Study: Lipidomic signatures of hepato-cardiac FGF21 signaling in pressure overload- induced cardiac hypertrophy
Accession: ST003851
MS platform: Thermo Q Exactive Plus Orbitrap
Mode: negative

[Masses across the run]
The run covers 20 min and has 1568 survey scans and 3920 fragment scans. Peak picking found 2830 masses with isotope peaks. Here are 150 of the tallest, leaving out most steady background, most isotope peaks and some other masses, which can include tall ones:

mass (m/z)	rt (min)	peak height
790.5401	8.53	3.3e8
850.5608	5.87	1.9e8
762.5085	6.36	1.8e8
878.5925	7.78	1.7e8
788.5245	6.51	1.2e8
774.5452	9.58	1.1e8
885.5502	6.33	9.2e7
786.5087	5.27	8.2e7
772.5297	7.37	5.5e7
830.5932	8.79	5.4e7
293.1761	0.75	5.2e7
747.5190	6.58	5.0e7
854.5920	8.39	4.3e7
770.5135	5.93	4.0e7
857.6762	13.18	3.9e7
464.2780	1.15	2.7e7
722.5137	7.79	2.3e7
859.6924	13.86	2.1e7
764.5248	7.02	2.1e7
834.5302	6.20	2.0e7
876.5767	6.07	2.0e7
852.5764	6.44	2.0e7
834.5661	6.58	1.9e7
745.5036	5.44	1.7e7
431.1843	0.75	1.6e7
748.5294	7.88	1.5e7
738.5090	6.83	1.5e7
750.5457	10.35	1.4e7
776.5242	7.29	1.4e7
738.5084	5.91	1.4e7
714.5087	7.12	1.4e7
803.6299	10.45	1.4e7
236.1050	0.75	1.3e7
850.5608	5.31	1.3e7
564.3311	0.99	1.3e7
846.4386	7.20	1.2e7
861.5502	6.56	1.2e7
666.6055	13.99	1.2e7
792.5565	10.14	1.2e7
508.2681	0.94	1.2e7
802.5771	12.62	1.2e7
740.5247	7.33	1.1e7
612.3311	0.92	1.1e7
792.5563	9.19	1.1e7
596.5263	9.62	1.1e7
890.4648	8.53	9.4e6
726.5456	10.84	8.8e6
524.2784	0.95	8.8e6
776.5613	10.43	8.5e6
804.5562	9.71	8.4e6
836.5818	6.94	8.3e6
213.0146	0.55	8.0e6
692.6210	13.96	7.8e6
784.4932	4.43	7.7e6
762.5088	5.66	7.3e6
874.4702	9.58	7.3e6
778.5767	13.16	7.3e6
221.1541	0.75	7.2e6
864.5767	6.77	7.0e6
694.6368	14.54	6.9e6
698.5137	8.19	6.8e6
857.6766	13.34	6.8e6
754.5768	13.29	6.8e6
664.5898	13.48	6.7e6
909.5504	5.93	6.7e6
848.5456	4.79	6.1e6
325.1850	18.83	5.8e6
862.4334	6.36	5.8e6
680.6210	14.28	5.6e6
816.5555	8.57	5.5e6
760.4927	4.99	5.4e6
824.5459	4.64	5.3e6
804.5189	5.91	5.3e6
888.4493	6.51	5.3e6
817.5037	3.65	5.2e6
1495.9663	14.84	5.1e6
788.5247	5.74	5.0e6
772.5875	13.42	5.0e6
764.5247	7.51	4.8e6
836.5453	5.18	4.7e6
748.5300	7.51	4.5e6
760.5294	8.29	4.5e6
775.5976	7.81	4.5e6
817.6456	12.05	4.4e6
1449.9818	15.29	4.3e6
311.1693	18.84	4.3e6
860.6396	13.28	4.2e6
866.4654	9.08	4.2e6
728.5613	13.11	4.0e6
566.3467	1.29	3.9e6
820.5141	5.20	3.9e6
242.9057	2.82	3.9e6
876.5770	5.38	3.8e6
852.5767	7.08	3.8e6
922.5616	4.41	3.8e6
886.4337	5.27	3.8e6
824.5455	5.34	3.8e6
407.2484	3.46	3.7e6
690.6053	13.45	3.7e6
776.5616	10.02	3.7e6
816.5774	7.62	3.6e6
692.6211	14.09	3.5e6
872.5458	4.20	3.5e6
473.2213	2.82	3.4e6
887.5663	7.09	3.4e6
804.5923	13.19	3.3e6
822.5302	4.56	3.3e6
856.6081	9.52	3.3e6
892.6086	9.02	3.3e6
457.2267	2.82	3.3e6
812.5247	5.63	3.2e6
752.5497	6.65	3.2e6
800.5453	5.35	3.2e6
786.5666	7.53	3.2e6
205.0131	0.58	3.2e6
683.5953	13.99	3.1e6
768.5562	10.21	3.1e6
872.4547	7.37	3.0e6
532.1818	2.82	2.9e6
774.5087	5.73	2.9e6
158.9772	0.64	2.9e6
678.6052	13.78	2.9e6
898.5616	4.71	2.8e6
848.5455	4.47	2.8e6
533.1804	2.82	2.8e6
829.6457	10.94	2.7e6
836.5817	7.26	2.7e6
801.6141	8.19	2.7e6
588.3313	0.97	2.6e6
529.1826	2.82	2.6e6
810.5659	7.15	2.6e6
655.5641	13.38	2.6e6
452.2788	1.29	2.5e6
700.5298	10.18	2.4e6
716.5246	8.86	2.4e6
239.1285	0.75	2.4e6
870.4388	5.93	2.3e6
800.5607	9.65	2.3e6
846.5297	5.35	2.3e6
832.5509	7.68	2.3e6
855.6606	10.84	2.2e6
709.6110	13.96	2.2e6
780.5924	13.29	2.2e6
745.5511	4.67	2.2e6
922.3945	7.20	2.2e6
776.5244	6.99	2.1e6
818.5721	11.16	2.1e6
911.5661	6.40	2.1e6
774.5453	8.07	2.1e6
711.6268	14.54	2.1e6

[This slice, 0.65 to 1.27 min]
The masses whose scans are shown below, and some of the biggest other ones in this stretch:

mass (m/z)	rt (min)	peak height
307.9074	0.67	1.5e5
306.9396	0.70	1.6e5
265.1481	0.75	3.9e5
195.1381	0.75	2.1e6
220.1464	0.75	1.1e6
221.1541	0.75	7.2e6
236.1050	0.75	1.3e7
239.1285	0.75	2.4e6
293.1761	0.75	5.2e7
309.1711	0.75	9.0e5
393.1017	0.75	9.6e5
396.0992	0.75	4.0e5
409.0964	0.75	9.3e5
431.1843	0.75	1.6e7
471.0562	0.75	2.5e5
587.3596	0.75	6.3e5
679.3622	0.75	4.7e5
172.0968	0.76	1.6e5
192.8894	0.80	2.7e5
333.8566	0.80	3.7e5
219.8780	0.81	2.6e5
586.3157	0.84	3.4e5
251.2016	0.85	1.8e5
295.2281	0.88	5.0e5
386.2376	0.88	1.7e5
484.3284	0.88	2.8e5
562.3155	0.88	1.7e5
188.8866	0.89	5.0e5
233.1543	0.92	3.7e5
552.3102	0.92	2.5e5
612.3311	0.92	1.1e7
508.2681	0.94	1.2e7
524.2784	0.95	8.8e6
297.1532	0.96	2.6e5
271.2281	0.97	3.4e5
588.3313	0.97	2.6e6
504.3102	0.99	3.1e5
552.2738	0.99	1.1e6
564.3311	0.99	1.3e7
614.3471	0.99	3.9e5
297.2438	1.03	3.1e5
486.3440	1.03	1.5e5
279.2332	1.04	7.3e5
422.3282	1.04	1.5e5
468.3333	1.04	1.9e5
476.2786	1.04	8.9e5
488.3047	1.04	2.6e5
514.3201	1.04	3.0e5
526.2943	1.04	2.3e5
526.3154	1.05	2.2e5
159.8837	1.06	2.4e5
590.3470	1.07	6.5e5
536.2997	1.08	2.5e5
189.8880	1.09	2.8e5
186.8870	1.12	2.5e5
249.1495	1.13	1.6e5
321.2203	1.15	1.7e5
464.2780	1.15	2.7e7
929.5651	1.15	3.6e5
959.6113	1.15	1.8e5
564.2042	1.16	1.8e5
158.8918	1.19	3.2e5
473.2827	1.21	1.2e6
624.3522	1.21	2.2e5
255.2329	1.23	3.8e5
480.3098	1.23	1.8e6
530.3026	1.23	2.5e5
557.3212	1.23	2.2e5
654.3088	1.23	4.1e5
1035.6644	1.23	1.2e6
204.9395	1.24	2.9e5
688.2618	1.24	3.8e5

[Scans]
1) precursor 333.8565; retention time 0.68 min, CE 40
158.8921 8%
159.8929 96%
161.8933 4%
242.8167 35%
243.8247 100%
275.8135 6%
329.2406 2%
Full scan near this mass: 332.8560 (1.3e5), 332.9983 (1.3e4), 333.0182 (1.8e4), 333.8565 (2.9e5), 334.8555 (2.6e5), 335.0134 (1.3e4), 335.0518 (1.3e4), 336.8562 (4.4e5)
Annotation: Reads as inorganic or metal-containing ion. Estimated probability 0.80.

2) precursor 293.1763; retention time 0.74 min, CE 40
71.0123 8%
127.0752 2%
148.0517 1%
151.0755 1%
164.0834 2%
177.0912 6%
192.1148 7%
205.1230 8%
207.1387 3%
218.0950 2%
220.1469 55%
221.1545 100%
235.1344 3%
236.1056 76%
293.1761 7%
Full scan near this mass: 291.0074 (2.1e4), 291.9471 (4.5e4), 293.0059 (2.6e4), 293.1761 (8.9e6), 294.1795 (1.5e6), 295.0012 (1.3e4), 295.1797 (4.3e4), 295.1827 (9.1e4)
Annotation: Tentatively CC(C)(C)C1=CC(O)(CCC(=O)O)C=C(C(C)(C)C)C1=O or a related isomer (C17H26O4, [M-H]-). Estimated probability 0.51.
Assigned peaks: 293.1761 precursor; 236.1056 C13H16O4-•; 221.1545 C14H21O2- (loss of C3H4O2); 220.1469 C14H20O2-•; 205.1230 C13H17O2- (loss of C4H8O2); 177.0912 C11H13O2- (loss of C6H12O2)
Ranked candidates for C17H26O4 [M-H]-: CC(C)(C)C1=CC(O)(CCC(=O)O)C=C(C(C)(C)C)C1=O, p=34%; 2-(3,5-ditert-butyl-4-hydroxyphenoxy)propanoic acid, CC(Oc1cc(C(C)(C)C)c(O)c(C(C)(C)C)c1)C(=O)O, p=10%; something else, p=56%

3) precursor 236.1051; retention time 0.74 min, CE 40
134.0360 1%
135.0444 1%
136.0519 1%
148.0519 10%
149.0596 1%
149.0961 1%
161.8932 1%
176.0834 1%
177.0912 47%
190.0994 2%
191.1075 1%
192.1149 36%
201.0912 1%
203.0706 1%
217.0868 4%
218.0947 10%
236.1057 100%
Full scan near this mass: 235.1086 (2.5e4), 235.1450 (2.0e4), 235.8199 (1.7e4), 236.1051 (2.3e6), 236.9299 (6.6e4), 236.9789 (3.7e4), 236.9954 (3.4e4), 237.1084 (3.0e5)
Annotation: Comes out with scan 2, which has this ion among its fragments, so it may be a piece formed before the scan. Going by this scan only: Losses from the precursor: H2O to 218.0947, CO2 to 192.1149.

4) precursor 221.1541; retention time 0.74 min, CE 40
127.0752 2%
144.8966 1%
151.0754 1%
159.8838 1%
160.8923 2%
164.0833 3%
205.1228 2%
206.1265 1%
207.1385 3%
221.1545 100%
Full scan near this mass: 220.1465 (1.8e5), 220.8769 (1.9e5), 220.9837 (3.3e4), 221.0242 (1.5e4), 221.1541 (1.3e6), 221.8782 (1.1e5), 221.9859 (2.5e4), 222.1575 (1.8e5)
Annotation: Elutes with scan 2, which has this ion among its fragments, so it may be a piece broken off in the ion source. Without that clue: Best ion formula, uncertain: C14H21O2-. May be an in-source fragment. Estimated probability 0.83.
Assigned peaks: 221.1545 precursor; 207.1385 C13H19O2- (loss of CH2); 205.1228 C13H17O2- (loss of CH4); 164.0833 C10H12O2-•; 151.0754 C9H11O2- (loss of C5H10)

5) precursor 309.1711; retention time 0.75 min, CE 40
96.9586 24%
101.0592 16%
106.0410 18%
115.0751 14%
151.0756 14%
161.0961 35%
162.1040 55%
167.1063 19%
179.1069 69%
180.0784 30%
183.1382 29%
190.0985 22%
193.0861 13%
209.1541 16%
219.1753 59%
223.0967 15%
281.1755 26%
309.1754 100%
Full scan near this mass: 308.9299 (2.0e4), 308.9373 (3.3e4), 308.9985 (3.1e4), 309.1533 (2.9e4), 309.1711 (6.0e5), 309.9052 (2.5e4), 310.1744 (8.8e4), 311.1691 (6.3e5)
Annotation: Losses from the precursor: CO to 281.1755.

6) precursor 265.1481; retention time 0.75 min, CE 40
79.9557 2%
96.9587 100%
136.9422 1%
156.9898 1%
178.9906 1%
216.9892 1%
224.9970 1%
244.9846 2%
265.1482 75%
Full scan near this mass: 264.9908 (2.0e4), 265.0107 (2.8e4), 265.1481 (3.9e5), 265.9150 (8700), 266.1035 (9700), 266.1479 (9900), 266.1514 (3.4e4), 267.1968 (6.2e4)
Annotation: Likely formula C12H26O4S ([M-H]-, ion C12H25O4S-).

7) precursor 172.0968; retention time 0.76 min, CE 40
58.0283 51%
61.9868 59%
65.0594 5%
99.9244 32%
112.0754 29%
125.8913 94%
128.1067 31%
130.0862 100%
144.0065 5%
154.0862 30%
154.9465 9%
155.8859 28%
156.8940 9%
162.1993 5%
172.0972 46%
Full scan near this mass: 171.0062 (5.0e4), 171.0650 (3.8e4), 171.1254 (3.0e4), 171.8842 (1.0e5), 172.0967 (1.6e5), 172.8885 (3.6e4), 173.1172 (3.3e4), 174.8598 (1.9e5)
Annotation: Best ion formula, uncertain: C8H14NO3-. Much of the strong signal is not assigned to this ion.

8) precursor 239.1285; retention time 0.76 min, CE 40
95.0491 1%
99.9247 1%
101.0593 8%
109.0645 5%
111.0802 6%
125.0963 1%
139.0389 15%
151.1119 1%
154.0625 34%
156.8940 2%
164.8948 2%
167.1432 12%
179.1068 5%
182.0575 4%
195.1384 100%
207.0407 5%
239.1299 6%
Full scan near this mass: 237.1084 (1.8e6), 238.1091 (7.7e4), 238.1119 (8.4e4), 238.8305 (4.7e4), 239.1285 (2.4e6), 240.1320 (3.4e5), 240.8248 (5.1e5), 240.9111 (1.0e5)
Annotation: Likely formula C13H20O4 ([M-H]-, ion C13H19O4-). This scan alone may not settle the call. Estimated probability 0.92.
Assigned peaks: 239.1299 precursor; 195.1384 C12H19O2- (loss of CO2); 179.1068 C11H15O2- (loss of C2H4O2); 167.1432 C11H19O- (loss of C2O3); 154.0625 C8H10O3-•
Ranked candidates for C13H20O4 [M-H]-: CC(C)CC(=O)C1=C(O)C(CC(C)C)OC1=O, p=7%; 2-heptyl-4-methylidene-5-oxooxolane-3-carboxylic acid, C=C1C(=O)OC(CCCCCCC)C1C(=O)O, p=3%; something else, p=90%

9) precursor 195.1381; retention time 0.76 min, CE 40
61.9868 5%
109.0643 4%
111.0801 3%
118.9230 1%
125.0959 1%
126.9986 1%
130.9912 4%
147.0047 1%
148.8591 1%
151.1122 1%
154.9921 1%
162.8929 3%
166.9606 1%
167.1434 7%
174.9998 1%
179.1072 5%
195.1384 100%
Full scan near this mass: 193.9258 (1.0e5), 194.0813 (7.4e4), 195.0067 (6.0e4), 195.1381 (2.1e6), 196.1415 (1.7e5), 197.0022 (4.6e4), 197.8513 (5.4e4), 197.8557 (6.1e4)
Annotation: Appears at about the same time as scan 8, whose fragments include this mass, so it may be a piece formed before the scan. Without that clue: Best ion formula, uncertain: C12H19O2-.

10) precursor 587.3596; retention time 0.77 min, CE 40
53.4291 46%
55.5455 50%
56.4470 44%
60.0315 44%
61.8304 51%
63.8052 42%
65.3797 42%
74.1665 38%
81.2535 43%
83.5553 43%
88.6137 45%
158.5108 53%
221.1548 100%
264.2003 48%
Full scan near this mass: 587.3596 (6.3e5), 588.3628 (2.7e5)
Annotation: Comes out with scan 2, and together they fit one molecule, C17H26O4, as [M-H]- there and [2M-H]- here. That would make the ion C34H51O8-.

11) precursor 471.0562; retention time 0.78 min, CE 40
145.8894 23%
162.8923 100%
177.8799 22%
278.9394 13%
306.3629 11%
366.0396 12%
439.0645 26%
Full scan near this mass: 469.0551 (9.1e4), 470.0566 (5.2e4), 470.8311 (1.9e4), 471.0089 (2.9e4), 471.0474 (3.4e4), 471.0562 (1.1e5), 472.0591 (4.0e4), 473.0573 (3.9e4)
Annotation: Reads as inorganic or metal-containing ion. Estimated probability 0.80.

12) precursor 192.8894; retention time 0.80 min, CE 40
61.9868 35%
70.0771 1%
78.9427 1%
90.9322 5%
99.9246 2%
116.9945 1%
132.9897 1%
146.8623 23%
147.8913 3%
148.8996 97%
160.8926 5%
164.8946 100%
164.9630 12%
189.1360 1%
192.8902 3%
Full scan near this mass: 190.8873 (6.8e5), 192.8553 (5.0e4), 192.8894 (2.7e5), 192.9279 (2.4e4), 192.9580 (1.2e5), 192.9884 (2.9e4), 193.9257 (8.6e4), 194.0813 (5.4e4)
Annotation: Reads as inorganic or metal-containing ion. Estimated probability 0.80.

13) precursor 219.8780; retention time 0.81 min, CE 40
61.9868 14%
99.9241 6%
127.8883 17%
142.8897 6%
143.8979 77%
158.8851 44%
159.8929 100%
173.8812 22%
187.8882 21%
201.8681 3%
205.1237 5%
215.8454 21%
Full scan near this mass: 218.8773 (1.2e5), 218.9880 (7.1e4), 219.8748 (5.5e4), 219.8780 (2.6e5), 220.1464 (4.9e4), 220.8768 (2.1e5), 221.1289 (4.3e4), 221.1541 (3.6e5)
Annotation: Reads as inorganic or metal-containing ion. Estimated probability 0.80.

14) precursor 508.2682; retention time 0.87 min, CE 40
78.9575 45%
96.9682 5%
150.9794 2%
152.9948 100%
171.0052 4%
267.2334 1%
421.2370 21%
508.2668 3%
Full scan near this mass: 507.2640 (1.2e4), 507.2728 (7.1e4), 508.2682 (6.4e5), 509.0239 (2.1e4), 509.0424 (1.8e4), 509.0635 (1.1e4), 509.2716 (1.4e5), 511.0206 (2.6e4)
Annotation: Probably LPS 17:1, C23H44NO9P, as [M-H]-. Estimated probability 0.87.
Assigned peaks: 508.2668 precursor; 421.2370 C20H38O7P- (loss of C3H5NO2); 152.9948 C3H6O5P-

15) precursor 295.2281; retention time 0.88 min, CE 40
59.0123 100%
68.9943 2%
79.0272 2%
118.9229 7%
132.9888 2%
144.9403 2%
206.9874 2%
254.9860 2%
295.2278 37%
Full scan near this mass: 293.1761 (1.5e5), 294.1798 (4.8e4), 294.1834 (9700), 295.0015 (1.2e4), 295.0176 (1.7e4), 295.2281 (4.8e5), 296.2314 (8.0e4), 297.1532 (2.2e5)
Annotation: Best ion formula, uncertain: C18H31O3-. May be an in-source fragment. Much of the strong signal is not assigned to this ion.

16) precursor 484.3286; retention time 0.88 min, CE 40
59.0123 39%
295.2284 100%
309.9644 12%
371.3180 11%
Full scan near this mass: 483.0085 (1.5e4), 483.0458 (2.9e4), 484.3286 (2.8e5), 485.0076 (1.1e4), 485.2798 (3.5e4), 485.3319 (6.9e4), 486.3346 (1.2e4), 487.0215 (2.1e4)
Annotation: A weak lead: CAR 18:2;O, C25H45NO5, [M+HCOO]-. Estimated probability 0.53.
Assigned peaks: 371.3180 C25H41NO-•; 295.2284 C18H31O3- (loss of C8H15NO4)

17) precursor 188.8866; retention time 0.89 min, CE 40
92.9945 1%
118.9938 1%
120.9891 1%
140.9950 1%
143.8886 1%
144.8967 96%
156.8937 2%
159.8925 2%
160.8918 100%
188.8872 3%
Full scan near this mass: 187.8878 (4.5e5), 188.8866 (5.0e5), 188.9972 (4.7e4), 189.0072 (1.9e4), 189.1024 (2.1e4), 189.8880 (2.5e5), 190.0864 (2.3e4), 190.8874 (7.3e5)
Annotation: Reads as inorganic or metal-containing ion. Estimated probability 0.80.

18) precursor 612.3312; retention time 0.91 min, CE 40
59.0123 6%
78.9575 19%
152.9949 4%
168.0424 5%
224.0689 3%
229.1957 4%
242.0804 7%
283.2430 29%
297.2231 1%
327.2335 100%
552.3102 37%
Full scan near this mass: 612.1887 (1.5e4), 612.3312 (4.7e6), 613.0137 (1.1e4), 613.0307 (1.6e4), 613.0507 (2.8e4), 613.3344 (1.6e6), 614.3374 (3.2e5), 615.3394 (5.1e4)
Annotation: Ion formula C31H51NO9P-; adduct and structure open. Estimated probability 0.99.
Assigned peaks: 552.3102 C29H47NO7P- (loss of C2H4O2); 327.2335 C22H31O2-; 283.2430 C21H31-; 242.0804 C7H17NO6P-; 168.0424 C4H11NO4P-

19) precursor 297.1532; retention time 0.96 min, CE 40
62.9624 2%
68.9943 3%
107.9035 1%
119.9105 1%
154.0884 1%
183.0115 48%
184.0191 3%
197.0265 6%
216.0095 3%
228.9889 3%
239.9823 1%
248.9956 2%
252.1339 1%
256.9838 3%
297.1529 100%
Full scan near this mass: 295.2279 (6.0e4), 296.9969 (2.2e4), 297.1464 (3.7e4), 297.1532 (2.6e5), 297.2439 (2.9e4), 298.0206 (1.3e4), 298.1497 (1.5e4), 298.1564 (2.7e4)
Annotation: Likely formula C16H26O3S ([M-H]-, ion C16H25O3S-). Estimated probability 0.92. Class: Benzene and substituted derivatives. This scan alone may not settle the call.
Assigned peaks: 297.1529 precursor; 183.0115 C8H7O3S- (loss of C8H18)
Ranked candidates for C16H26O3S [M-H]-: 4-decan-2-ylbenzenesulfonic acid, CCCCCCCCC(C)c1ccc(S(=O)(=O)O)cc1, p=8%; 4-decan-3-ylbenzenesulfonic acid, CCCCCCCC(CC)c1ccc(S(=O)(=O)O)cc1, p=5%; something else, p=87%

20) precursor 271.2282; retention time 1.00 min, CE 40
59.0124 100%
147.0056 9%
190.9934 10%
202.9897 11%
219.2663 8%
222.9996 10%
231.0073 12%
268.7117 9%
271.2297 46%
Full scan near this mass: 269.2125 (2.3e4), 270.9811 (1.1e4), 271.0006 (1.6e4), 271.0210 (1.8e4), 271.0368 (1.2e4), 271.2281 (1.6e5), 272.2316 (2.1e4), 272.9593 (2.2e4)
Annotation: Ion formula C16H31O3-; adduct and structure open.

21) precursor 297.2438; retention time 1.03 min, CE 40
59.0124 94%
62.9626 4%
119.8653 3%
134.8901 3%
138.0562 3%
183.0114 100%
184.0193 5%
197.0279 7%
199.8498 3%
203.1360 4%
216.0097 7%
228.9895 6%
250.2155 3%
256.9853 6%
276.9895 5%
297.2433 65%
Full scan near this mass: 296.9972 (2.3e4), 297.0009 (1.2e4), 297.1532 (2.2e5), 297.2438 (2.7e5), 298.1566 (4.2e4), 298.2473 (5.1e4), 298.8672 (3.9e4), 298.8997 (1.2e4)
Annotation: Best ion formula, uncertain: C18H33O3-. The spectrum may be mixed.

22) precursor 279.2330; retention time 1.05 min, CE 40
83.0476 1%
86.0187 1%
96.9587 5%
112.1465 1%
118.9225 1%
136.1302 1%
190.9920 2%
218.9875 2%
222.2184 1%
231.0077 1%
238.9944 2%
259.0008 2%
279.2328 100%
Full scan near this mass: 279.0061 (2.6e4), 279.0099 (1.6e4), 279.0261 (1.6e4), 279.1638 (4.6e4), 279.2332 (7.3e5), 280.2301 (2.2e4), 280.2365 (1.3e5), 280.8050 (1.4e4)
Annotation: Ion formula C18H31O2-; adduct and structure open. May be an in-source fragment.

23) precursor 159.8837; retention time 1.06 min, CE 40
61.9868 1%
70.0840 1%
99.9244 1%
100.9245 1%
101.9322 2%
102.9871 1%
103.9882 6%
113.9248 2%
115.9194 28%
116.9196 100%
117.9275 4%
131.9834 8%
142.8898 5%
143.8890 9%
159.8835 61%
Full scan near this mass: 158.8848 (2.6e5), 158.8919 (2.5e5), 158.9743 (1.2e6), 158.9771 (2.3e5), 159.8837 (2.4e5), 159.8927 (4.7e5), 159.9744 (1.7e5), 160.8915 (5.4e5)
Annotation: Reads as inorganic or metal-containing ion. Estimated probability 0.80. The spectrum may be mixed.

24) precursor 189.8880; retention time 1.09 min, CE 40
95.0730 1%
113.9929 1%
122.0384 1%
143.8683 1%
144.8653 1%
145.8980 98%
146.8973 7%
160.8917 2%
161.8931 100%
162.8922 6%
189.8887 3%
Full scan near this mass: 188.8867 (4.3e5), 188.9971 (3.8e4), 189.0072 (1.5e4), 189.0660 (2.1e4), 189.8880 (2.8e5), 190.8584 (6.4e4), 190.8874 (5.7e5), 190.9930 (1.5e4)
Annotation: Reads as inorganic or metal-containing ion. Estimated probability 0.80.

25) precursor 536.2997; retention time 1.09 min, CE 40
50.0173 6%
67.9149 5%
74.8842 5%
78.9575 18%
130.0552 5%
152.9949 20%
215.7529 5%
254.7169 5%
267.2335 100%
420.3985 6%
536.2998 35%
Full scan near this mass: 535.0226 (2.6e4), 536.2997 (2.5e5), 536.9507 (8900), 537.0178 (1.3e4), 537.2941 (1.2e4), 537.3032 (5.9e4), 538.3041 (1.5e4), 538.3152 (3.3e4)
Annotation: Best ion formula, uncertain: C25H47NO9P-. Estimated probability 0.69.
Assigned peaks: 536.2998 precursor; 267.2335 C17H31O2-; 152.9949 C3H6O5P-

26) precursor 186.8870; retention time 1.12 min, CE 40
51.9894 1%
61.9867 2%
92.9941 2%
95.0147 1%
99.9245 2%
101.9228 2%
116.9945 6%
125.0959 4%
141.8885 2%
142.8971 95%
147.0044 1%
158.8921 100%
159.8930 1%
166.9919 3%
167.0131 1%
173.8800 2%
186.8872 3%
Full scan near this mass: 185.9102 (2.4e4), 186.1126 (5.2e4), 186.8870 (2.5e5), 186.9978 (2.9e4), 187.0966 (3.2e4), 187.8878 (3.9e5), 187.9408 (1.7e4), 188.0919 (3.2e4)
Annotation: Reads as inorganic or metal-containing ion. Estimated probability 0.80.

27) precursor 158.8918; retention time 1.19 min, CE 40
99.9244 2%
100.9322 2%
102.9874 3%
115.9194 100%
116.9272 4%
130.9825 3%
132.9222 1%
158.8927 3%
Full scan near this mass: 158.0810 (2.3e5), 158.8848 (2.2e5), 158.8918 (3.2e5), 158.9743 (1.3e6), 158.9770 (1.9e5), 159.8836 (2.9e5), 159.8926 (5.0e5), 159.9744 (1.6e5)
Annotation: Reads as inorganic or metal-containing ion. Estimated probability 0.80. The spectrum may be mixed.

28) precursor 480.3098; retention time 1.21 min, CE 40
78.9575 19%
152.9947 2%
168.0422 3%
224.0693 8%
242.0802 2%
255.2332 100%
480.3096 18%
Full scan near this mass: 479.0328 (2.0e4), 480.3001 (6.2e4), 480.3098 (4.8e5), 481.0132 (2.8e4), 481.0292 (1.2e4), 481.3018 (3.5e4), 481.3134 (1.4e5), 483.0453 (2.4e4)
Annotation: Likely formula C23H48NO7P ([M-H]-, ion C23H47NO7P-). Estimated probability 0.99. Class: Glycerophospholipids.
Assigned peaks: 480.3096 precursor; 255.2332 C16H31O2-; 224.0693 C7H15NO5P-

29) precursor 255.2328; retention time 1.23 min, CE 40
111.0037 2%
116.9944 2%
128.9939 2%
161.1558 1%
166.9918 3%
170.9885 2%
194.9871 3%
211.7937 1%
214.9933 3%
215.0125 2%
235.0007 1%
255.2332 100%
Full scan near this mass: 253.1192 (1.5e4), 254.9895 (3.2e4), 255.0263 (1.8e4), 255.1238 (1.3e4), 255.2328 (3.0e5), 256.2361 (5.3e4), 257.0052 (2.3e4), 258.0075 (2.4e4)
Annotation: Elutes with scan 28, which has this ion among its fragments, so it may be a piece formed before the scan. From this scan alone: Ion formula C16H31O2-; adduct and structure open. May be an in-source fragment.

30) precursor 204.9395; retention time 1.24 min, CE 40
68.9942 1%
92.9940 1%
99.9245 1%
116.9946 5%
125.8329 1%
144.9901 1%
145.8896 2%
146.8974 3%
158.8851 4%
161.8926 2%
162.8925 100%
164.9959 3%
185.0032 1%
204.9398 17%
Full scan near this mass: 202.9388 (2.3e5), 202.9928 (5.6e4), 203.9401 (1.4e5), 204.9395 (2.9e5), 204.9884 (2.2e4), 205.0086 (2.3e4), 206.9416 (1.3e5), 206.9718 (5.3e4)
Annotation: Reads as inorganic or metal-containing ion. Estimated probability 0.80.

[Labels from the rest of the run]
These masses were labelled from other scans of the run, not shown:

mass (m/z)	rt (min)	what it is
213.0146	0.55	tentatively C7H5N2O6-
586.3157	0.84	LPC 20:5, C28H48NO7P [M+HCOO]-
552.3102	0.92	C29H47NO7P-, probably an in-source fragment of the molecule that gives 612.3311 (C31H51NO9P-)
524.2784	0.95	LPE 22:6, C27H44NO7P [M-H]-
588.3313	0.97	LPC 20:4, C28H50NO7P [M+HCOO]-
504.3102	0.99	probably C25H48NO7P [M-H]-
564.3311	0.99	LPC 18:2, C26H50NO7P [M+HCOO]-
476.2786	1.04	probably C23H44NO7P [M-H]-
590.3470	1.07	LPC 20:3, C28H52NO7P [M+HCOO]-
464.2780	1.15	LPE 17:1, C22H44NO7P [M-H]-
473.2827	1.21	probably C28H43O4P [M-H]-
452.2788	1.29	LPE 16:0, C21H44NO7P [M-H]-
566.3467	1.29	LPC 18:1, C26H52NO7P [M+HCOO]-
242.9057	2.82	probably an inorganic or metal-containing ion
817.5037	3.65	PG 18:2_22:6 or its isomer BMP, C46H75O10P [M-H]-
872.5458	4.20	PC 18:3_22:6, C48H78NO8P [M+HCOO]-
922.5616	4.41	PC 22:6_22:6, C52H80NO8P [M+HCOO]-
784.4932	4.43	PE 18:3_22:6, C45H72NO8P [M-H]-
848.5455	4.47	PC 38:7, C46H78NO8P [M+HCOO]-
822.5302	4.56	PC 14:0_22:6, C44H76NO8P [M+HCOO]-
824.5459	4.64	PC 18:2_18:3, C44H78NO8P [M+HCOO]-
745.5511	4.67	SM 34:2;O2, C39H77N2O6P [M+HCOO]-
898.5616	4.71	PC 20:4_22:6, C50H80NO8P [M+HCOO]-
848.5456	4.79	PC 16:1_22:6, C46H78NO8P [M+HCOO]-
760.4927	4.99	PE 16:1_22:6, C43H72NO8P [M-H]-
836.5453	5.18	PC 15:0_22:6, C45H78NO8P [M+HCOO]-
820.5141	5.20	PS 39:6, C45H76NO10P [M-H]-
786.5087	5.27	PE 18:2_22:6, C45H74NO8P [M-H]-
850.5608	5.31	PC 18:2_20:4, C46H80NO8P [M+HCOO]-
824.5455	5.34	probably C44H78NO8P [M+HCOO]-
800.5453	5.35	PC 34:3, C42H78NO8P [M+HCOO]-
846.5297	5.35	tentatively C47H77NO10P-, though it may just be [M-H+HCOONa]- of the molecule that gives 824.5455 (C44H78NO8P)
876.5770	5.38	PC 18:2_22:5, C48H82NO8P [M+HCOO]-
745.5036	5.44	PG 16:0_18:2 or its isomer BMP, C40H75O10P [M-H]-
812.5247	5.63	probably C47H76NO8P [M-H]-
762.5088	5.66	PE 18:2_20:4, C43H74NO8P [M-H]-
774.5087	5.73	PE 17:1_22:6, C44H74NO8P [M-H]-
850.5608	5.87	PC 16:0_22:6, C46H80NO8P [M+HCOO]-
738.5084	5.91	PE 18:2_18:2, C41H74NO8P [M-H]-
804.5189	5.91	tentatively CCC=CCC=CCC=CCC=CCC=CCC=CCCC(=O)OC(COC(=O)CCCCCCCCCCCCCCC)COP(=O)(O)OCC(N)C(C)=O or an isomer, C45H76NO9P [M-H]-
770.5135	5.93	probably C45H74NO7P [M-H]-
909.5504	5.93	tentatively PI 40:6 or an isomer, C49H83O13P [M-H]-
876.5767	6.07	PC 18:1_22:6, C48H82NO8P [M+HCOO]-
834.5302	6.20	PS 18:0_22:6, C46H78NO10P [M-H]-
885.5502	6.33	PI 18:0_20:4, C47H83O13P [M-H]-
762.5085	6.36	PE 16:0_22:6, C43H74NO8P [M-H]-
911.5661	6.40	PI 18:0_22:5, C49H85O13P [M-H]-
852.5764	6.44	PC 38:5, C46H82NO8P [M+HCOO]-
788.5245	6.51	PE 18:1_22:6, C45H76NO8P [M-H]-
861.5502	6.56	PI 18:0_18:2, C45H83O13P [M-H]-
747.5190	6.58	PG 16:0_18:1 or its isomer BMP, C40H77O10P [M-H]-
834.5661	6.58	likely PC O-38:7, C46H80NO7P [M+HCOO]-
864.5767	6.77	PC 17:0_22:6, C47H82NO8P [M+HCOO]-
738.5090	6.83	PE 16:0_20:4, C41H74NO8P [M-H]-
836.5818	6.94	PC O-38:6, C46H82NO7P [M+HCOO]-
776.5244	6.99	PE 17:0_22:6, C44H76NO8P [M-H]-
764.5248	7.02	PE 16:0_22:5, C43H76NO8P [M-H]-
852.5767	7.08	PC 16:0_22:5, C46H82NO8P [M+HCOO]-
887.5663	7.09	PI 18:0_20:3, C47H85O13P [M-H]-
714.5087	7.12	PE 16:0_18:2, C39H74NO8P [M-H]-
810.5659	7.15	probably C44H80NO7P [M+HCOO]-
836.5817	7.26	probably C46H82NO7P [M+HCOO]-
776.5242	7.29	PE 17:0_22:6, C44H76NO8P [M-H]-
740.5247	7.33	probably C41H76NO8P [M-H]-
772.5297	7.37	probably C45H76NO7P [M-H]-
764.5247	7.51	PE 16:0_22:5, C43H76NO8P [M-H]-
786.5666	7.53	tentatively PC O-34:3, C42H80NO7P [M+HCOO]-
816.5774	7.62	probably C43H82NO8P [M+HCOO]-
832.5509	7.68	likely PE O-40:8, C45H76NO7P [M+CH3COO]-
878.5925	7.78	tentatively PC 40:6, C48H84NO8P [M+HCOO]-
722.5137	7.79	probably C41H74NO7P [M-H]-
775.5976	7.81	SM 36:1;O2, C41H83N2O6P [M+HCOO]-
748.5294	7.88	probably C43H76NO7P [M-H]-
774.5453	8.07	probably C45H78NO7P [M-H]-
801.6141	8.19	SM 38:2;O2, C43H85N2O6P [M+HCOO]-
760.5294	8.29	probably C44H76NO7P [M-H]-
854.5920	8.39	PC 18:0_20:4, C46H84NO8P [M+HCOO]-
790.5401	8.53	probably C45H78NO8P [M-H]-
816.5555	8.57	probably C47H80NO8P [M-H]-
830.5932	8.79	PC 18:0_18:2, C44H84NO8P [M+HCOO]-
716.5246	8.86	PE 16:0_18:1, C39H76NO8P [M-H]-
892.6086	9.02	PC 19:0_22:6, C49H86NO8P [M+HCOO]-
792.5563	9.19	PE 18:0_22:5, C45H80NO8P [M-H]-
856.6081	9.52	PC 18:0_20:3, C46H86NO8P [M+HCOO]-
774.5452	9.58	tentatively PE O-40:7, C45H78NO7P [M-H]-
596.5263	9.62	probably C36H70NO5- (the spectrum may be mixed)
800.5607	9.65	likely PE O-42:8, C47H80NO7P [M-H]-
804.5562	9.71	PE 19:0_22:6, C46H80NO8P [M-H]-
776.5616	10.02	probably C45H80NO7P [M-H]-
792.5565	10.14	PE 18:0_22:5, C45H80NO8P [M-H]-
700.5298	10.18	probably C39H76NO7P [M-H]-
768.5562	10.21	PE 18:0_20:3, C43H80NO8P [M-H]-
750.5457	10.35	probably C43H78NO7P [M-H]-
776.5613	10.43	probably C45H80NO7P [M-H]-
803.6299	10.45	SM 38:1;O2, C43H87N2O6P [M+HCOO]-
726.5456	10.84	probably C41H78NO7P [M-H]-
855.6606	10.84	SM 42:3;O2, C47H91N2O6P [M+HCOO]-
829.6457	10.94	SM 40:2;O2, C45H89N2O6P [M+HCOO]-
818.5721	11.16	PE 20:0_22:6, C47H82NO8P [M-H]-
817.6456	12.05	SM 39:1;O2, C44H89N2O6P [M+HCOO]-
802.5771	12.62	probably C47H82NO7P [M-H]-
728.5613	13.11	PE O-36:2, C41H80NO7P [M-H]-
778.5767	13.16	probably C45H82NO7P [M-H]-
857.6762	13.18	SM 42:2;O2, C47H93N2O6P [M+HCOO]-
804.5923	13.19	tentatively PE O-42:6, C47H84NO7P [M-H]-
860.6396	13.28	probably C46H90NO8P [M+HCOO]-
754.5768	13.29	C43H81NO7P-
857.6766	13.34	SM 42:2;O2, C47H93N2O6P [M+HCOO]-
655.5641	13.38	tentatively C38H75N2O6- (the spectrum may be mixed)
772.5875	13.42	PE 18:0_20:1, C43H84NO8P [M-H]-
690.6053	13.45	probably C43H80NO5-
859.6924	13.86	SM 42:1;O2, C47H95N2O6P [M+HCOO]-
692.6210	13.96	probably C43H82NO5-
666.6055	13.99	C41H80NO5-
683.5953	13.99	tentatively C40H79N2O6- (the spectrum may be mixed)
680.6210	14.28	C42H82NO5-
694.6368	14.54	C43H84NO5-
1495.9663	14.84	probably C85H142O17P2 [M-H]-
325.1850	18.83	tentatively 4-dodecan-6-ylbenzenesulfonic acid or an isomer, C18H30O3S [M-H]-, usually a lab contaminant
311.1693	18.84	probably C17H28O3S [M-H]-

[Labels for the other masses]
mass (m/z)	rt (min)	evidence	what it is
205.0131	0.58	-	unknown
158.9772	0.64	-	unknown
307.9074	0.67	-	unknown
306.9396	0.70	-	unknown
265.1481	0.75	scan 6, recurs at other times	probably C12H26O4S [M-H]- (perhaps background, or a peak's tail)
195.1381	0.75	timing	probably an in-source fragment of the molecule that gives 239.1285 (C13H20O4)
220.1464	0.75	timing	probably an in-source fragment of the molecule that gives 293.1761 (tentatively CC(C)(C)C1=CC(O)(CCC(=O)O)C=C(C(C)(C)C)C1=O or an isomer), usually a lab contaminant
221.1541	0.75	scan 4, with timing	C14H21O2-, probably an in-source fragment of the molecule that gives 293.1761 (tentatively CC(C)(C)C1=CC(O)(CCC(=O)O)C=C(C(C)(C)C)C1=O or an isomer), usually a lab contaminant
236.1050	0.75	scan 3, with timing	probably an in-source fragment of the molecule that gives 293.1761 (tentatively CC(C)(C)C1=CC(O)(CCC(=O)O)C=C(C(C)(C)C)C1=O or an isomer), usually a lab contaminant
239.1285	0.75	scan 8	probably C13H20O4 [M-H]-
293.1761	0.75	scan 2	tentatively CC(C)(C)C1=CC(O)(CCC(=O)O)C=C(C(C)(C)C)C1=O or an isomer, C17H26O4 [M-H]-, usually a lab contaminant
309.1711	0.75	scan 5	unknown
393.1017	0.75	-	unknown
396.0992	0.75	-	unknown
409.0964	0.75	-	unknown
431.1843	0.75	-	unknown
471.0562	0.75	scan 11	probably an inorganic or metal-containing ion
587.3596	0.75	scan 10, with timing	probably [2M-H]- of the molecule that gives 293.1761 (tentatively CC(C)(C)C1=CC(O)(CCC(=O)O)C=C(C(C)(C)C)C1=O or an isomer), usually a lab contaminant
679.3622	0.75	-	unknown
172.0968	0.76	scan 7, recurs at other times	tentatively C8H14NO3- (the spectrum may be mixed) (perhaps background, or a peak's tail)
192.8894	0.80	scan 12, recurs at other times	probably an inorganic or metal-containing ion (perhaps background, or a peak's tail)
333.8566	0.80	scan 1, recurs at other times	probably an inorganic or metal-containing ion (perhaps background, or a peak's tail)
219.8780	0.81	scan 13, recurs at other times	probably an inorganic or metal-containing ion (perhaps background, or a peak's tail)
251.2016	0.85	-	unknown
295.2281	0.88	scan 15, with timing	C18H31O3-, probably an in-source fragment of the molecule that gives 484.3284 (tentatively CAR 18:2;O)
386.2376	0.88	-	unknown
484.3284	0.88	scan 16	tentatively CAR 18:2;O, C25H45NO5 [M+HCOO]-
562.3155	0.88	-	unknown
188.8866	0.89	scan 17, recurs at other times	probably an inorganic or metal-containing ion (perhaps background, or a peak's tail)
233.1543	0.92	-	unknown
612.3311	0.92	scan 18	C31H51NO9P-
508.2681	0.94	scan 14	likely LPS 17:1, C23H44NO9P [M-H]-
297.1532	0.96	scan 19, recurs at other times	probably C16H26O3S [M-H]- (perhaps background, or a peak's tail)
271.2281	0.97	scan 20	probably C16H31O3-
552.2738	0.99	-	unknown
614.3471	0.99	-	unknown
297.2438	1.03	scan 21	tentatively C18H33O3- (the spectrum may be mixed)
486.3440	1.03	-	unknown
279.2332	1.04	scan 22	probably C18H31O2-
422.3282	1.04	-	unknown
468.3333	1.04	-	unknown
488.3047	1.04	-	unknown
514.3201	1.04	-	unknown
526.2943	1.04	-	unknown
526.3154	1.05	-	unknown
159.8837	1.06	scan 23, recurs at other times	probably an inorganic or metal-containing ion (perhaps background, or a peak's tail)
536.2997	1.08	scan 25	tentatively C25H47NO9P-
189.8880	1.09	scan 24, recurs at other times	probably an inorganic or metal-containing ion (perhaps background, or a peak's tail)
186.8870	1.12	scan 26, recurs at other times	probably an inorganic or metal-containing ion (perhaps background, or a peak's tail)
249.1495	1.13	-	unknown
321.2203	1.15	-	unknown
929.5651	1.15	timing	probably [2M-H]- of the molecule that gives 464.2780 (LPE 17:1)
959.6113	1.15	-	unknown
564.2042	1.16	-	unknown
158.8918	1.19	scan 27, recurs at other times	probably an inorganic or metal-containing ion (perhaps background, or a peak's tail)
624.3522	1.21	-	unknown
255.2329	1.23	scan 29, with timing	C16H31O2-, probably an in-source fragment of the molecule that gives 480.3098 (C23H48NO7P)
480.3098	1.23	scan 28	probably C23H48NO7P [M-H]-
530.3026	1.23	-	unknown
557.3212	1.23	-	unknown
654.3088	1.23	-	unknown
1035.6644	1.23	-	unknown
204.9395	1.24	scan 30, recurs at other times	probably an inorganic or metal-containing ion (perhaps background, or a peak's tail)
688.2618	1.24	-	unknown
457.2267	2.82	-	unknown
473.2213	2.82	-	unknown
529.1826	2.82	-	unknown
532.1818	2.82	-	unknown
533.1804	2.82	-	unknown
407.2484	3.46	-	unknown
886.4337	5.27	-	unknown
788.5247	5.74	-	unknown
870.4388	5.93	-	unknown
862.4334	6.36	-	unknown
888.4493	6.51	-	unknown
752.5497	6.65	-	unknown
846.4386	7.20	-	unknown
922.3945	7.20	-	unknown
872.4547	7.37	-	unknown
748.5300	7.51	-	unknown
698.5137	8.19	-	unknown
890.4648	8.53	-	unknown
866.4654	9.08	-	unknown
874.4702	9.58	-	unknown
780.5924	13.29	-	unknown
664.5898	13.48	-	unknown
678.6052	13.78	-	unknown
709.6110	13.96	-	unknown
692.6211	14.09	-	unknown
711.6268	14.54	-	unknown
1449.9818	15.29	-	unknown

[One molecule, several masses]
- At 0.75 min, 5 masses probably come from one molecule, tentatively CC(C)(C)C1=CC(O)(CCC(=O)O)C=C(C(C)(C)C)C1=O or an isomer (C17H26O4), usually a lab contaminant: 293.1761 [M-H]-, 587.3596 [2M-H]-, 220.1464 fragment, 221.1541 fragment and 236.1050 fragment.
- At 0.75 min, 2 masses probably come from one molecule, C13H20O4: 239.1285 [M-H]- and 195.1381 fragment.
- At 0.88 min, 2 masses probably come from one molecule, tentatively CAR 18:2;O (C25H45NO5): 484.3284 [M+HCOO]- and 295.2281 fragment.
- At 1.15 min, 2 masses probably come from one molecule, LPE 17:1 (C22H44NO7P): 464.2780 [M-H]- and 929.5651 [2M-H]-.
- At 1.23 min, 2 masses probably come from one molecule, C23H48NO7P: 480.3098 [M-H]- and 255.2329 fragment.